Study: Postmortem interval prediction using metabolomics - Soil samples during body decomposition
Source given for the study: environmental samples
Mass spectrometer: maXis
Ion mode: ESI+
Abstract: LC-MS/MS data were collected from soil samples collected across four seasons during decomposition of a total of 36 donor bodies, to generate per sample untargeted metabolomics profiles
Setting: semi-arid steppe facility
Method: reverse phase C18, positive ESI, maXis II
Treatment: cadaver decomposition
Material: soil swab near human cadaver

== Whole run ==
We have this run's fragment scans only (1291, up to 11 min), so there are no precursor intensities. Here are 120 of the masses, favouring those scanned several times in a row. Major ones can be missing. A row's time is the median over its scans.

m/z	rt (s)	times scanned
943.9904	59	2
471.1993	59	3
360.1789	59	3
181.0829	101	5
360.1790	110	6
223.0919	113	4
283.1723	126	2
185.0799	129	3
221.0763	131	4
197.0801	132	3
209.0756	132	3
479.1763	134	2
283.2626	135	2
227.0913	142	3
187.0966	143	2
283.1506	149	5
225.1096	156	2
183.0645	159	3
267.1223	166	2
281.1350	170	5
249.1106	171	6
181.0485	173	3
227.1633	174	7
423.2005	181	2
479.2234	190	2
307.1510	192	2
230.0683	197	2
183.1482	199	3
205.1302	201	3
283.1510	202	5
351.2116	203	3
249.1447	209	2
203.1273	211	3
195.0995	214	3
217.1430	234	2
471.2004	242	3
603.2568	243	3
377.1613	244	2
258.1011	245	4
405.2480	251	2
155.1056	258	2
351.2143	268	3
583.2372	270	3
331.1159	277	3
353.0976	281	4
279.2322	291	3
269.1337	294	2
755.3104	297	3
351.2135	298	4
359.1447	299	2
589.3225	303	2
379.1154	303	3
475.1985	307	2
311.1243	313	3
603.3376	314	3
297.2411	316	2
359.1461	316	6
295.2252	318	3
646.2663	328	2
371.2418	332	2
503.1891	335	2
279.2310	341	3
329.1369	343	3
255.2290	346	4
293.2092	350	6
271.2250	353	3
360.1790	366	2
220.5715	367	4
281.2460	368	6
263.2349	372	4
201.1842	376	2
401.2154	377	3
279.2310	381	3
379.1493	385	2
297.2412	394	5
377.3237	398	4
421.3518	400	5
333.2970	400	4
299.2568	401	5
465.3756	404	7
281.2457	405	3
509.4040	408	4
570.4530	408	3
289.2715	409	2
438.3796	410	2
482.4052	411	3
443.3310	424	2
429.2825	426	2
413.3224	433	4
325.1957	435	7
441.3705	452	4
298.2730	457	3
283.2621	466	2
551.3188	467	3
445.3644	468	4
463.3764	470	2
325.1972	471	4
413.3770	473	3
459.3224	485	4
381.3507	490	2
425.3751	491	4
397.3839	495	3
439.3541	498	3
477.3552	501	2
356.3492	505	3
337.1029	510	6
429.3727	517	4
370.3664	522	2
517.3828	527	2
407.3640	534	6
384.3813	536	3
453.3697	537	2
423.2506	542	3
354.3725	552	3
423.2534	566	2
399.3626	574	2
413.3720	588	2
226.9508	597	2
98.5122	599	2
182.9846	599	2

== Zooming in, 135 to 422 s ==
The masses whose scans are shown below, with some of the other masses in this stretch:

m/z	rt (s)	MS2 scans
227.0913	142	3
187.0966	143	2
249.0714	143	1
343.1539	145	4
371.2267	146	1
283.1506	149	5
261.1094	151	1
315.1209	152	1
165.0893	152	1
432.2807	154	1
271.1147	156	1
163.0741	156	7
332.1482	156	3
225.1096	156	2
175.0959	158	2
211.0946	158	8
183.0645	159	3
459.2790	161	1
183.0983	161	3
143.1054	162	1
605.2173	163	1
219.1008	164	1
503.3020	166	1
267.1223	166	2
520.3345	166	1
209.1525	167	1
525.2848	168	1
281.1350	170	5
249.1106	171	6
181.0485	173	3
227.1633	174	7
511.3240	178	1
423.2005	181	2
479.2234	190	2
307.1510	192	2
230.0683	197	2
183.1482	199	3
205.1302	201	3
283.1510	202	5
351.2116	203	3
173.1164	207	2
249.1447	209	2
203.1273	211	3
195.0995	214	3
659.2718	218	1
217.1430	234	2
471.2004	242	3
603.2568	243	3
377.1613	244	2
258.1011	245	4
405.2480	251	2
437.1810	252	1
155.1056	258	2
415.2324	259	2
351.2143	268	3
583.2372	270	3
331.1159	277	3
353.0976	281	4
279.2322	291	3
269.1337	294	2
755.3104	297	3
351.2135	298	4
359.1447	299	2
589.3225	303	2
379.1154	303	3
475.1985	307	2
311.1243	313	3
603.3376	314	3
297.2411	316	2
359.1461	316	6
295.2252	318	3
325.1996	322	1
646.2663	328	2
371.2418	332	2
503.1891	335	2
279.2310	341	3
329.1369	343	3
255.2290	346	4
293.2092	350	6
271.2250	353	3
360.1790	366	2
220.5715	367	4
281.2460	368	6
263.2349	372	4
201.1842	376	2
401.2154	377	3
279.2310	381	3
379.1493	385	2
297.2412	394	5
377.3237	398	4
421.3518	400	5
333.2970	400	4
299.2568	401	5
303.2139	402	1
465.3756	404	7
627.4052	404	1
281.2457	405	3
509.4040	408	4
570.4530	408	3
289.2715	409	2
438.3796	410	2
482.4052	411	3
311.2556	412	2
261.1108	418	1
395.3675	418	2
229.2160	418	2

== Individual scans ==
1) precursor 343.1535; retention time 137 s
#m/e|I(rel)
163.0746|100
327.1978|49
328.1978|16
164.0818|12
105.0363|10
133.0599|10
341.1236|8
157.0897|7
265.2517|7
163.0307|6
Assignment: [M+H]+ of C20H22O5, probably Di(propylene glycol) dibenzoate, CC(COCC(C)OC(=O)c1ccccc1)OC(=O)c1ccccc1.
Peak formulas, by exact mass:
163.0746 = C10H11O2+ (piece *CC(C)OC(=O)c1ccccc1)
Structure candidates for C20H22O5 [M+H]+, most likely first:
Di(propylene glycol) dibenzoate, CC(COCC(C)OC(=O)c1ccccc1)OC(=O)c1ccccc1 (80%)
2-(2-benzoyloxypropoxy)propyl benzoate, CC(COC(=O)c1ccccc1)OCC(C)OC(=O)c1ccccc1 (4%)
other (16%)

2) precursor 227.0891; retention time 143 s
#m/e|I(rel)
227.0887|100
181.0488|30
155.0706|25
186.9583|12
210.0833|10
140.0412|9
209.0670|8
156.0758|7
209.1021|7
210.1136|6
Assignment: Tentative composition C11H15O5+. A better scan would help confirm this.

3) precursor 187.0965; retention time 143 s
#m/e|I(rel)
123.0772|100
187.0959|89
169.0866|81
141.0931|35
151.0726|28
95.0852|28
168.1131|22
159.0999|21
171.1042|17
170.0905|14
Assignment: Composition C9H15O4+; not identified further. A better scan would help confirm this.

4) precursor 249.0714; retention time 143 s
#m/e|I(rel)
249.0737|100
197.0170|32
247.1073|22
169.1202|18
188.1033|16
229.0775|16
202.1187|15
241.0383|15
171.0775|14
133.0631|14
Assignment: Tentative composition C11H14NaO5+. Another ion of the same compound would help confirm this.

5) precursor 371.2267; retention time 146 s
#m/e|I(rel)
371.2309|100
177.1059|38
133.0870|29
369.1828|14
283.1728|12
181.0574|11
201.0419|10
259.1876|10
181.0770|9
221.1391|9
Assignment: Tentative composition C16H35O9+. A better scan would help confirm this.

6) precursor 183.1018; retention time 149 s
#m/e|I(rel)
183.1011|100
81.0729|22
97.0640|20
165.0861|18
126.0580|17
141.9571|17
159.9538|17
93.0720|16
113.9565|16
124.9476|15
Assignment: Tentative composition C10H15O3+. A better scan would help confirm this.

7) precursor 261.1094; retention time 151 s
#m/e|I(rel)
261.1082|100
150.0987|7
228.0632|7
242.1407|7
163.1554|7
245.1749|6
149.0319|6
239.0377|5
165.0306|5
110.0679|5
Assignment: Tentative composition C13H18NaO4+. Another ion of the same compound would help confirm this.

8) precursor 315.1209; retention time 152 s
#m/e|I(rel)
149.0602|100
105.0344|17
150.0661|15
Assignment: [M+H]+ of C18H18O5, probably Diethylene glycol dibenzoate, O=C(OCCOCCOC(=O)c1ccccc1)c1ccccc1.
Peak formulas, by exact mass:
149.0602 = C9H9O2+ (piece *CCOC(=O)c1ccccc1)
105.0344 = C7H5O+ benzoyl
Structure candidates for C18H18O5 [M+H]+, most likely first:
Diethylene glycol dibenzoate, O=C(OCCOCCOC(=O)c1ccccc1)c1ccccc1 (74%)
other (26%)

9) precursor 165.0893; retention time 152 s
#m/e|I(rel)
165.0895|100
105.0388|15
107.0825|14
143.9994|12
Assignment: Tentative composition C8H14NaO2+. Another ion of the same compound would help confirm this.

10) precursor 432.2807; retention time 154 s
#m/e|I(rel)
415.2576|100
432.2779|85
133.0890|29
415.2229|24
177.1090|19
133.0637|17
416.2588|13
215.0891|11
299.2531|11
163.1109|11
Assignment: Tentative composition C18H42NO10+. Class: Organooxygen compounds. A better scan would help confirm this.
Peak formulas, by exact mass:
432.2779 = C18H42NO10+ (precursor)
415.2576 = C18H39O10+
215.0891 = C10H15O5+
163.1109 = C11H15O+
133.0637 = C9H9O+

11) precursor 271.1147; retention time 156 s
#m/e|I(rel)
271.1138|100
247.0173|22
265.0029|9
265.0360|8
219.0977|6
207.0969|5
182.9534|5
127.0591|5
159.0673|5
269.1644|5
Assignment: Composition C11H20NaO6+; not identified further. Another ion of the same compound would help confirm this.

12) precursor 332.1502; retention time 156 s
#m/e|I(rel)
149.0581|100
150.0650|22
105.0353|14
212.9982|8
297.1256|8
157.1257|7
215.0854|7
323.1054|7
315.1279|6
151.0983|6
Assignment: Composition C18H22NO5+; not identified further. A better scan would help confirm this.
Peak formulas, by exact mass:
215.0854 = C17H11+
149.0581 = C9H9O2+
105.0353 = C7H5O+

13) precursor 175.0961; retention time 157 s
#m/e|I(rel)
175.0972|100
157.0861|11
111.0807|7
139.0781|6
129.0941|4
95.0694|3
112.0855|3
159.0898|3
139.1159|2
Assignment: Composition C8H15O4+; not identified further. A better scan would help confirm this.

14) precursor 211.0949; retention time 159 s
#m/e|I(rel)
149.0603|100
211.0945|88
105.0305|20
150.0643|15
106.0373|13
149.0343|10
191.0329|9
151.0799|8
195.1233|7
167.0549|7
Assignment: Tentatively 2-(2-Hydroxyethoxy)ethyl benzoate, O=C(OCCOCCO)c1ccccc1 (C11H14O4, [M+H]+). A better scan would help confirm this.
Peak formulas, by exact mass:
211.0945 = C11H15O4+ (precursor)
149.0603 = C9H9O2+
Structure candidates for C11H14O4 [M+H]+, most likely first:
2-(2-Hydroxyethoxy)ethyl benzoate, O=C(OCCOCCO)c1ccccc1 (68%)
other (32%)

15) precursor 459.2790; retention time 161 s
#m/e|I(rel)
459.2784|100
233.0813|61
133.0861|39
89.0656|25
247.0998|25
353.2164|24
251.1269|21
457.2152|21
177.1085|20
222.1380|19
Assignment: Composition C20H43O11+; not identified further. A better scan would help confirm this.

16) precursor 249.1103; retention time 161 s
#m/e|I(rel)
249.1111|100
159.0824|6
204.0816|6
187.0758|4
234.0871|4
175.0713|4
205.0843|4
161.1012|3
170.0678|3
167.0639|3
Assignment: Tentative composition C14H17O4+. A better scan would help confirm this.

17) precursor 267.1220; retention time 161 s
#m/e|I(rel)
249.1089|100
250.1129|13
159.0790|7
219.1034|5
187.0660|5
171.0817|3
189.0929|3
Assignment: Tentative composition C14H19O5+. May be an in-source fragment.

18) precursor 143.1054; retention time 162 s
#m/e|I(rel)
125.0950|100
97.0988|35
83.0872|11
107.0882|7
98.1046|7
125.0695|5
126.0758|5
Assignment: Ion C8H15O2+, likely [M+H]+ of C8H14O2; structure open. A better scan would help confirm this.
Peak formulas, by exact mass:
125.0950 = C8H13O+
83.0872 = C6H11+
Structure candidates for C8H14O2 [M+H]+, most likely first:
gamma-Octanolactone, CCCCC1CCC(=O)O1 (9%)
3,6-Octanedione, CCC(=O)CCC(=O)CC (4%)
6-methylheptane-2,5-dione, CC(=O)CCC(=O)C(C)C (3%)
3-methylheptane-2,6-dione, CC(=O)CCC(C)C(C)=O (3%)
2,5-Octanedione, CCCC(=O)CCC(C)=O (3%)
other (78%)

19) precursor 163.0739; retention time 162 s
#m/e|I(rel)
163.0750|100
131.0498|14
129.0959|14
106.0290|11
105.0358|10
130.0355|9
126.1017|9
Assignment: Composition C10H11O2+; not identified further. A better scan would help confirm this.

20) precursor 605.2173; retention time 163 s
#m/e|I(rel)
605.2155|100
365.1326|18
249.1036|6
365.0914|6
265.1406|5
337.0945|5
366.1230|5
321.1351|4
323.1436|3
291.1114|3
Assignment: [M+Na]+ of C28H38O13; probably Lyoniresinol 9'-glucoside, COc1cc(C2c3c(cc(OC)c(O)c3OC)CC(CO)C2COC2OC(CO)C(O)C(O)C2O)cc(OC)c1O or a near isomer. Another ion of the same compound would help confirm this.
Peak formulas, by exact mass:
605.2155 = C28H38NaO13+ (precursor)
321.1351 = C17H21O6+

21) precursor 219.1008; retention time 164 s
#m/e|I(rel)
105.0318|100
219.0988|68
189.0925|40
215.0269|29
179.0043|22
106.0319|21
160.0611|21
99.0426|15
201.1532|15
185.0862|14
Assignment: Ion C13H15O3+, likely [M+H]+ of C13H14O3; structure open. A better scan would help confirm this.
Peak formulas, by exact mass:
189.0925 = C12H13O2+
105.0318 = C7H5O+
99.0426 = C5H7O2+

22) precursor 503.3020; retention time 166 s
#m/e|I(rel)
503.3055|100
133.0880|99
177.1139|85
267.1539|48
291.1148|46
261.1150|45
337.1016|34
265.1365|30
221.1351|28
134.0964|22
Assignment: Tentative composition C22H47O12+. A better scan would help confirm this. Some main peaks are unassigned, so the spectrum may be mixed.

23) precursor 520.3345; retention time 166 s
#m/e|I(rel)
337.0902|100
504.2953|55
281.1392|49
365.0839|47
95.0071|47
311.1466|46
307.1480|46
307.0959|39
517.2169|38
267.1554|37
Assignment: Tentative composition C22H50NO12+. A better scan would help confirm this. Some main peaks are unassigned, so the spectrum may be mixed.

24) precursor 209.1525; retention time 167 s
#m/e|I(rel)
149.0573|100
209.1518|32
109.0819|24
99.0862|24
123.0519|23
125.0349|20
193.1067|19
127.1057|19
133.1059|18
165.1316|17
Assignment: Tentative composition C13H21O2+. A better scan would help confirm this. Some main peaks are unassigned, so the spectrum may be mixed.

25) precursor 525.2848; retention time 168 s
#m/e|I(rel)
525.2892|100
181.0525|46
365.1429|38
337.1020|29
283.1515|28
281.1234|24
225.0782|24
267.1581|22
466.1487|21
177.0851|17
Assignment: Composition C22H46NaO12+; not identified further. Another ion of the same compound would help confirm this.

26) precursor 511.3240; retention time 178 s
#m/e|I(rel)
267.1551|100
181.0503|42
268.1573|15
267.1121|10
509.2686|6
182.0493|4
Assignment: Composition C26H48NaO8+; not identified further.
Peak formulas, by exact mass:
267.1551 = C13H24NaO4+
181.0503 = C9H9O4+

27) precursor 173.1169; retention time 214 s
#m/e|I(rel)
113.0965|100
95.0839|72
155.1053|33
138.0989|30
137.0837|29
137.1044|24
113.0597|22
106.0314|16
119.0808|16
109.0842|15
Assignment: Composition C9H17O3+; not identified further.
Peak formulas, by exact mass:
155.1053 = C9H15O2+
113.0965 = C7H13O+
113.0597 = C6H9O2+
95.0839 = C7H11+
Structure candidates for C9H16O3 [M+H]+, most likely first:
3-oxo-nonanoic acid, CCCCCCC(=O)CC(=O)O (17%)
7-methyl-3-oxooctanoic acid, CC(C)CCCC(=O)CC(=O)O (6%)
2-[(2S,4R,6S)-4,6-dimethyloxan-2-yl]acetic acid, CC1CC(C)OC(CC(=O)O)C1 (4%)
other (73%)

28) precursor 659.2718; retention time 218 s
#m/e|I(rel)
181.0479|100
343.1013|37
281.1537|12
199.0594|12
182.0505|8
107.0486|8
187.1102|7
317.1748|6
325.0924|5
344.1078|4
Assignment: Composition C34H43O13+; not identified further.
Peak formulas, by exact mass:
343.1013 = C15H19O9+
325.0924 = C15H17O8+
317.1748 = C19H25O4+
281.1537 = C19H21O2+
199.0594 = C9H11O5+
187.1102 = C13H15O+
181.0479 = C9H9O4+
107.0486 = C7H7O+

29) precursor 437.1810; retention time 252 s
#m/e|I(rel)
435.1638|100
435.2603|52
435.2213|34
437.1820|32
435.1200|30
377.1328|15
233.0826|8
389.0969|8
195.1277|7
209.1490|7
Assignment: Tentative composition C20H30NaO9+. A better scan would help confirm this.

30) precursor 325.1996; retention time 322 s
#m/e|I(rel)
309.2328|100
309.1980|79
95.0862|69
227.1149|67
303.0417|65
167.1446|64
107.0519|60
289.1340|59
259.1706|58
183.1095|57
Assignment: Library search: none. Formula: undetermined. By mass alone: 95.0862 C7H11+.

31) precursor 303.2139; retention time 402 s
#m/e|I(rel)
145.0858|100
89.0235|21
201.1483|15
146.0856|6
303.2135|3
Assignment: Ion C16H31O5+, likely [M+H]+ of C16H30O5; structure open. Class: Fatty Acyls.
Peak formulas, by exact mass:
303.2135 = C16H31O5+ (precursor)
201.1483 = C11H21O3+
145.0858 = C7H13O3+
89.0235 = C3H5O3+
Structure candidates for C16H30O5 [M+H]+, most likely first:
dibutyl 2-butoxybutanedioate, CCCCOC(=O)CC(OCCCC)C(=O)OCCCC (50%)
bis(2-methylpropyl) 2-(2-methylpropoxy)butanedioate, CC(C)COC(=O)CC(OCC(C)C)C(=O)OCC(C)C (15%)
other (35%)

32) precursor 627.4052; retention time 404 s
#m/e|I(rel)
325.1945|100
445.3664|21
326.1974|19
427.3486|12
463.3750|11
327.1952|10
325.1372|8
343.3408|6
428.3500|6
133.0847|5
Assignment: Appears at about the same time as scan 31, and together they fit one molecule, C16H30O5, as [M+H]+ there and [2M+Na]+ here. So this ion is probably C32H60NaO10+.
Peak formulas, by exact mass:
133.0847 = C6H13O3+

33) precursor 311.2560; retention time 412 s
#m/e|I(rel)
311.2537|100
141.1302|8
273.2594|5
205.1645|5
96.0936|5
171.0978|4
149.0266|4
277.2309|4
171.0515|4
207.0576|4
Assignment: Tentative composition C17H36NaO3+. Another ion of the same compound would help confirm this.

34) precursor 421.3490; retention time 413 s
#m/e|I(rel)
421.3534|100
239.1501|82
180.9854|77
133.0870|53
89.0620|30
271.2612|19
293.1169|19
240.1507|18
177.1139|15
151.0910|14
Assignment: Tentative composition C23H49O6+.

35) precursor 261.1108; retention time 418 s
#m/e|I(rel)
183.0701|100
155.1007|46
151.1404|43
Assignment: Tentative composition C13H18NaO4+. Another ion of the same compound would help confirm this.

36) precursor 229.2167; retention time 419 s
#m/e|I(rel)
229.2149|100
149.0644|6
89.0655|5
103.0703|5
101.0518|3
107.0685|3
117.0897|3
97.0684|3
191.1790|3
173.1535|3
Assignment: Tentative composition C14H29O2+. A better scan would help confirm this.

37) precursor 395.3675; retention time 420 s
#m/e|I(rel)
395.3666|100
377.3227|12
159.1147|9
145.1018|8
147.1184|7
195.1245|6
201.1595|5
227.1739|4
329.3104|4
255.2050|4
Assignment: Tentative composition C29H47+. A better scan would help confirm this.

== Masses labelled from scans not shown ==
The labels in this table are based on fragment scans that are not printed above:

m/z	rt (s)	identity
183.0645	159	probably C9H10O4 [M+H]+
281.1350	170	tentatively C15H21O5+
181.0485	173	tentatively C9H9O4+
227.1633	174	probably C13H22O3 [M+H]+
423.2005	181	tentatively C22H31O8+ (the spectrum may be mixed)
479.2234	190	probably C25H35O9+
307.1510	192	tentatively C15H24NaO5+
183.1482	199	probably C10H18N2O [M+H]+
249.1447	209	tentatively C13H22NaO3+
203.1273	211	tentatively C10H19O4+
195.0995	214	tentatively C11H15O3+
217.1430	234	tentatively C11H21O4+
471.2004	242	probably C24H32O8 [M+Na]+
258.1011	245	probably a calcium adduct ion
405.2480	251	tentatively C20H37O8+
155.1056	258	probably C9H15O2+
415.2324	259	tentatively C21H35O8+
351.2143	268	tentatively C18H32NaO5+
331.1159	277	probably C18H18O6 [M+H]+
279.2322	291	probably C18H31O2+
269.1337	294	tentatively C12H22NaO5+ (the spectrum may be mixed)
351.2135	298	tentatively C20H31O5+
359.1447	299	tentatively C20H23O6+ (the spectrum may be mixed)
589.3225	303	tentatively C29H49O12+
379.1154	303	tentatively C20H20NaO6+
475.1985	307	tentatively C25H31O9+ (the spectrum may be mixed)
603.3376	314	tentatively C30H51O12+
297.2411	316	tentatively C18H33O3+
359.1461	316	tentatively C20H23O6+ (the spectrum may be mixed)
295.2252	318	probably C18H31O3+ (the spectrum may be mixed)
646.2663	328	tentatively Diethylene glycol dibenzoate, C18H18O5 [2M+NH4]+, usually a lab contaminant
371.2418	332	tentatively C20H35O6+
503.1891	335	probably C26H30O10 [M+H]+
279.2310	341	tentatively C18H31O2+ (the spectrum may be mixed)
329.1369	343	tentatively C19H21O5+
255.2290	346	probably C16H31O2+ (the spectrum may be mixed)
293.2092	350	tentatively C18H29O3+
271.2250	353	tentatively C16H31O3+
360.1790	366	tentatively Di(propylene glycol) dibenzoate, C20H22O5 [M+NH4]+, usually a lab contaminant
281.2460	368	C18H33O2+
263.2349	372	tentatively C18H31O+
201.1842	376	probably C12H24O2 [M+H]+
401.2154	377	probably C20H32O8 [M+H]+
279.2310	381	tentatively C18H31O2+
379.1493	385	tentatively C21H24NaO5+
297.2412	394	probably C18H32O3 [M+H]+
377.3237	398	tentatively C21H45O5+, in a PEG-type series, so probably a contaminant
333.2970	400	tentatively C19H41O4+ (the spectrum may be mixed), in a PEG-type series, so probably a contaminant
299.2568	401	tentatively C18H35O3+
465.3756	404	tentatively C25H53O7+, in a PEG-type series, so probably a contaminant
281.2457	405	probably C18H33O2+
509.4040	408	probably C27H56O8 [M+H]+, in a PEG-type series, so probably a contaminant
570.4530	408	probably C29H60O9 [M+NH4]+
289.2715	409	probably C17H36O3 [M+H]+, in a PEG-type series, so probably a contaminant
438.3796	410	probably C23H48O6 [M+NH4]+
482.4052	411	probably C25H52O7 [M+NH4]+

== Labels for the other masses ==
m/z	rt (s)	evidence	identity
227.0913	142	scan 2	tentatively C11H15O5+
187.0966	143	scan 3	probably C9H15O4+
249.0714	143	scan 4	tentatively C11H14NaO5+
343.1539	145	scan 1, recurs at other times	likely Di(propylene glycol) dibenzoate, C20H22O5 [M+H]+, usually a lab contaminant (perhaps background, or a peak's tail)
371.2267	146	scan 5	tentatively C16H35O9+
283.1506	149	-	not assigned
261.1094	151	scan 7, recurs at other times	tentatively C13H18NaO4+ (perhaps background, or a peak's tail)
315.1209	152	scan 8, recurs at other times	likely Diethylene glycol dibenzoate, C18H18O5 [M+H]+, usually a lab contaminant (perhaps background, or a peak's tail)
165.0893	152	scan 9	tentatively C8H14NaO2+
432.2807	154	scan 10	tentatively C18H42NO10+
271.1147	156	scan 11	probably C11H20NaO6+
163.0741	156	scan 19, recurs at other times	probably C10H11O2+ (perhaps background, or a peak's tail)
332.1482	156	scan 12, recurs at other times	probably C18H22NO5+ (perhaps background, or a peak's tail)
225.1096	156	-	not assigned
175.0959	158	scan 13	probably C8H15O4+
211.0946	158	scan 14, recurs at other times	tentatively 2-(2-Hydroxyethoxy)ethyl benzoate, C11H14O4 [M+H]+, usually a lab contaminant (perhaps background, or a peak's tail)
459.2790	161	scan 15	probably C20H43O11+
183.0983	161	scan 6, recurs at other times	tentatively C10H15O3+ (perhaps background, or a peak's tail)
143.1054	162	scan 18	probably C8H14O2 [M+H]+
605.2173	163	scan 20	likely Lyoniresinol 9'-glucoside or an isomer, C28H38O13 [M+Na]+
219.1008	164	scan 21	probably C13H14O3 [M+H]+
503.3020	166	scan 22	tentatively C22H47O12+ (the spectrum may be mixed)
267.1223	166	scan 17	tentatively C14H19O5+
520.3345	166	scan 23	tentatively C22H50NO12+ (the spectrum may be mixed)
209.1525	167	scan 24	tentatively C13H21O2+ (the spectrum may be mixed)
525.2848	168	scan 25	probably C22H46NaO12+
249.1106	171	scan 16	tentatively C14H17O4+
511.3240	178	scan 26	C26H48NaO8+
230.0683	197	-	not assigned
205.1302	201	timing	probably [M+Na]+ of the molecule that gives 183.1482 (C10H18N2O)
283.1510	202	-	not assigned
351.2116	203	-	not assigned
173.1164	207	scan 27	C9H17O3+
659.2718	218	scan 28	C34H43O13+
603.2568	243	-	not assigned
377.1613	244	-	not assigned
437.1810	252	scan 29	tentatively C20H30NaO9+
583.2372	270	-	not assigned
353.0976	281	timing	probably [M+Na]+ of the molecule that gives 331.1159 (C18H18O6)
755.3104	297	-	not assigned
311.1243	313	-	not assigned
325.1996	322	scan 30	not assigned
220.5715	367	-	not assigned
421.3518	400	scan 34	tentatively C23H49O6+, in a PEG-type series, so probably a contaminant
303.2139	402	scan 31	probably C16H30O5 [M+H]+
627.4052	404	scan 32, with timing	probably [2M+Na]+ of the molecule that gives 303.2139 (C16H30O5)
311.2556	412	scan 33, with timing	probably [M+Na]+ of the molecule that gives 289.2715 (C17H36O3), in a PEG-type series, so probably a contaminant
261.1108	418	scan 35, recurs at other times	tentatively C13H18NaO4+ (perhaps background, or a peak's tail)
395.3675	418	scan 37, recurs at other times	tentatively C29H47+ (perhaps background, or a peak's tail)
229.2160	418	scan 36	tentatively C14H29O2+

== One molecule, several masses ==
- At 199 s, 2 masses probably come from one molecule, C10H18N2O: 183.1482 [M+H]+ and 205.1302 [M+Na]+.
- At 277 s, 2 masses probably come from one molecule, C18H18O6: 331.1159 [M+H]+ and 353.0976 [M+Na]+.
- At 402 s, 2 masses probably come from one molecule, C16H30O5: 303.2139 [M+H]+ and 627.4052 [2M+Na]+.
- At 409 s, 2 masses probably come from one molecule, C17H36O3, in a PEG-type series, so probably a contaminant: 289.2715 [M+H]+ and 311.2556 [M+Na]+.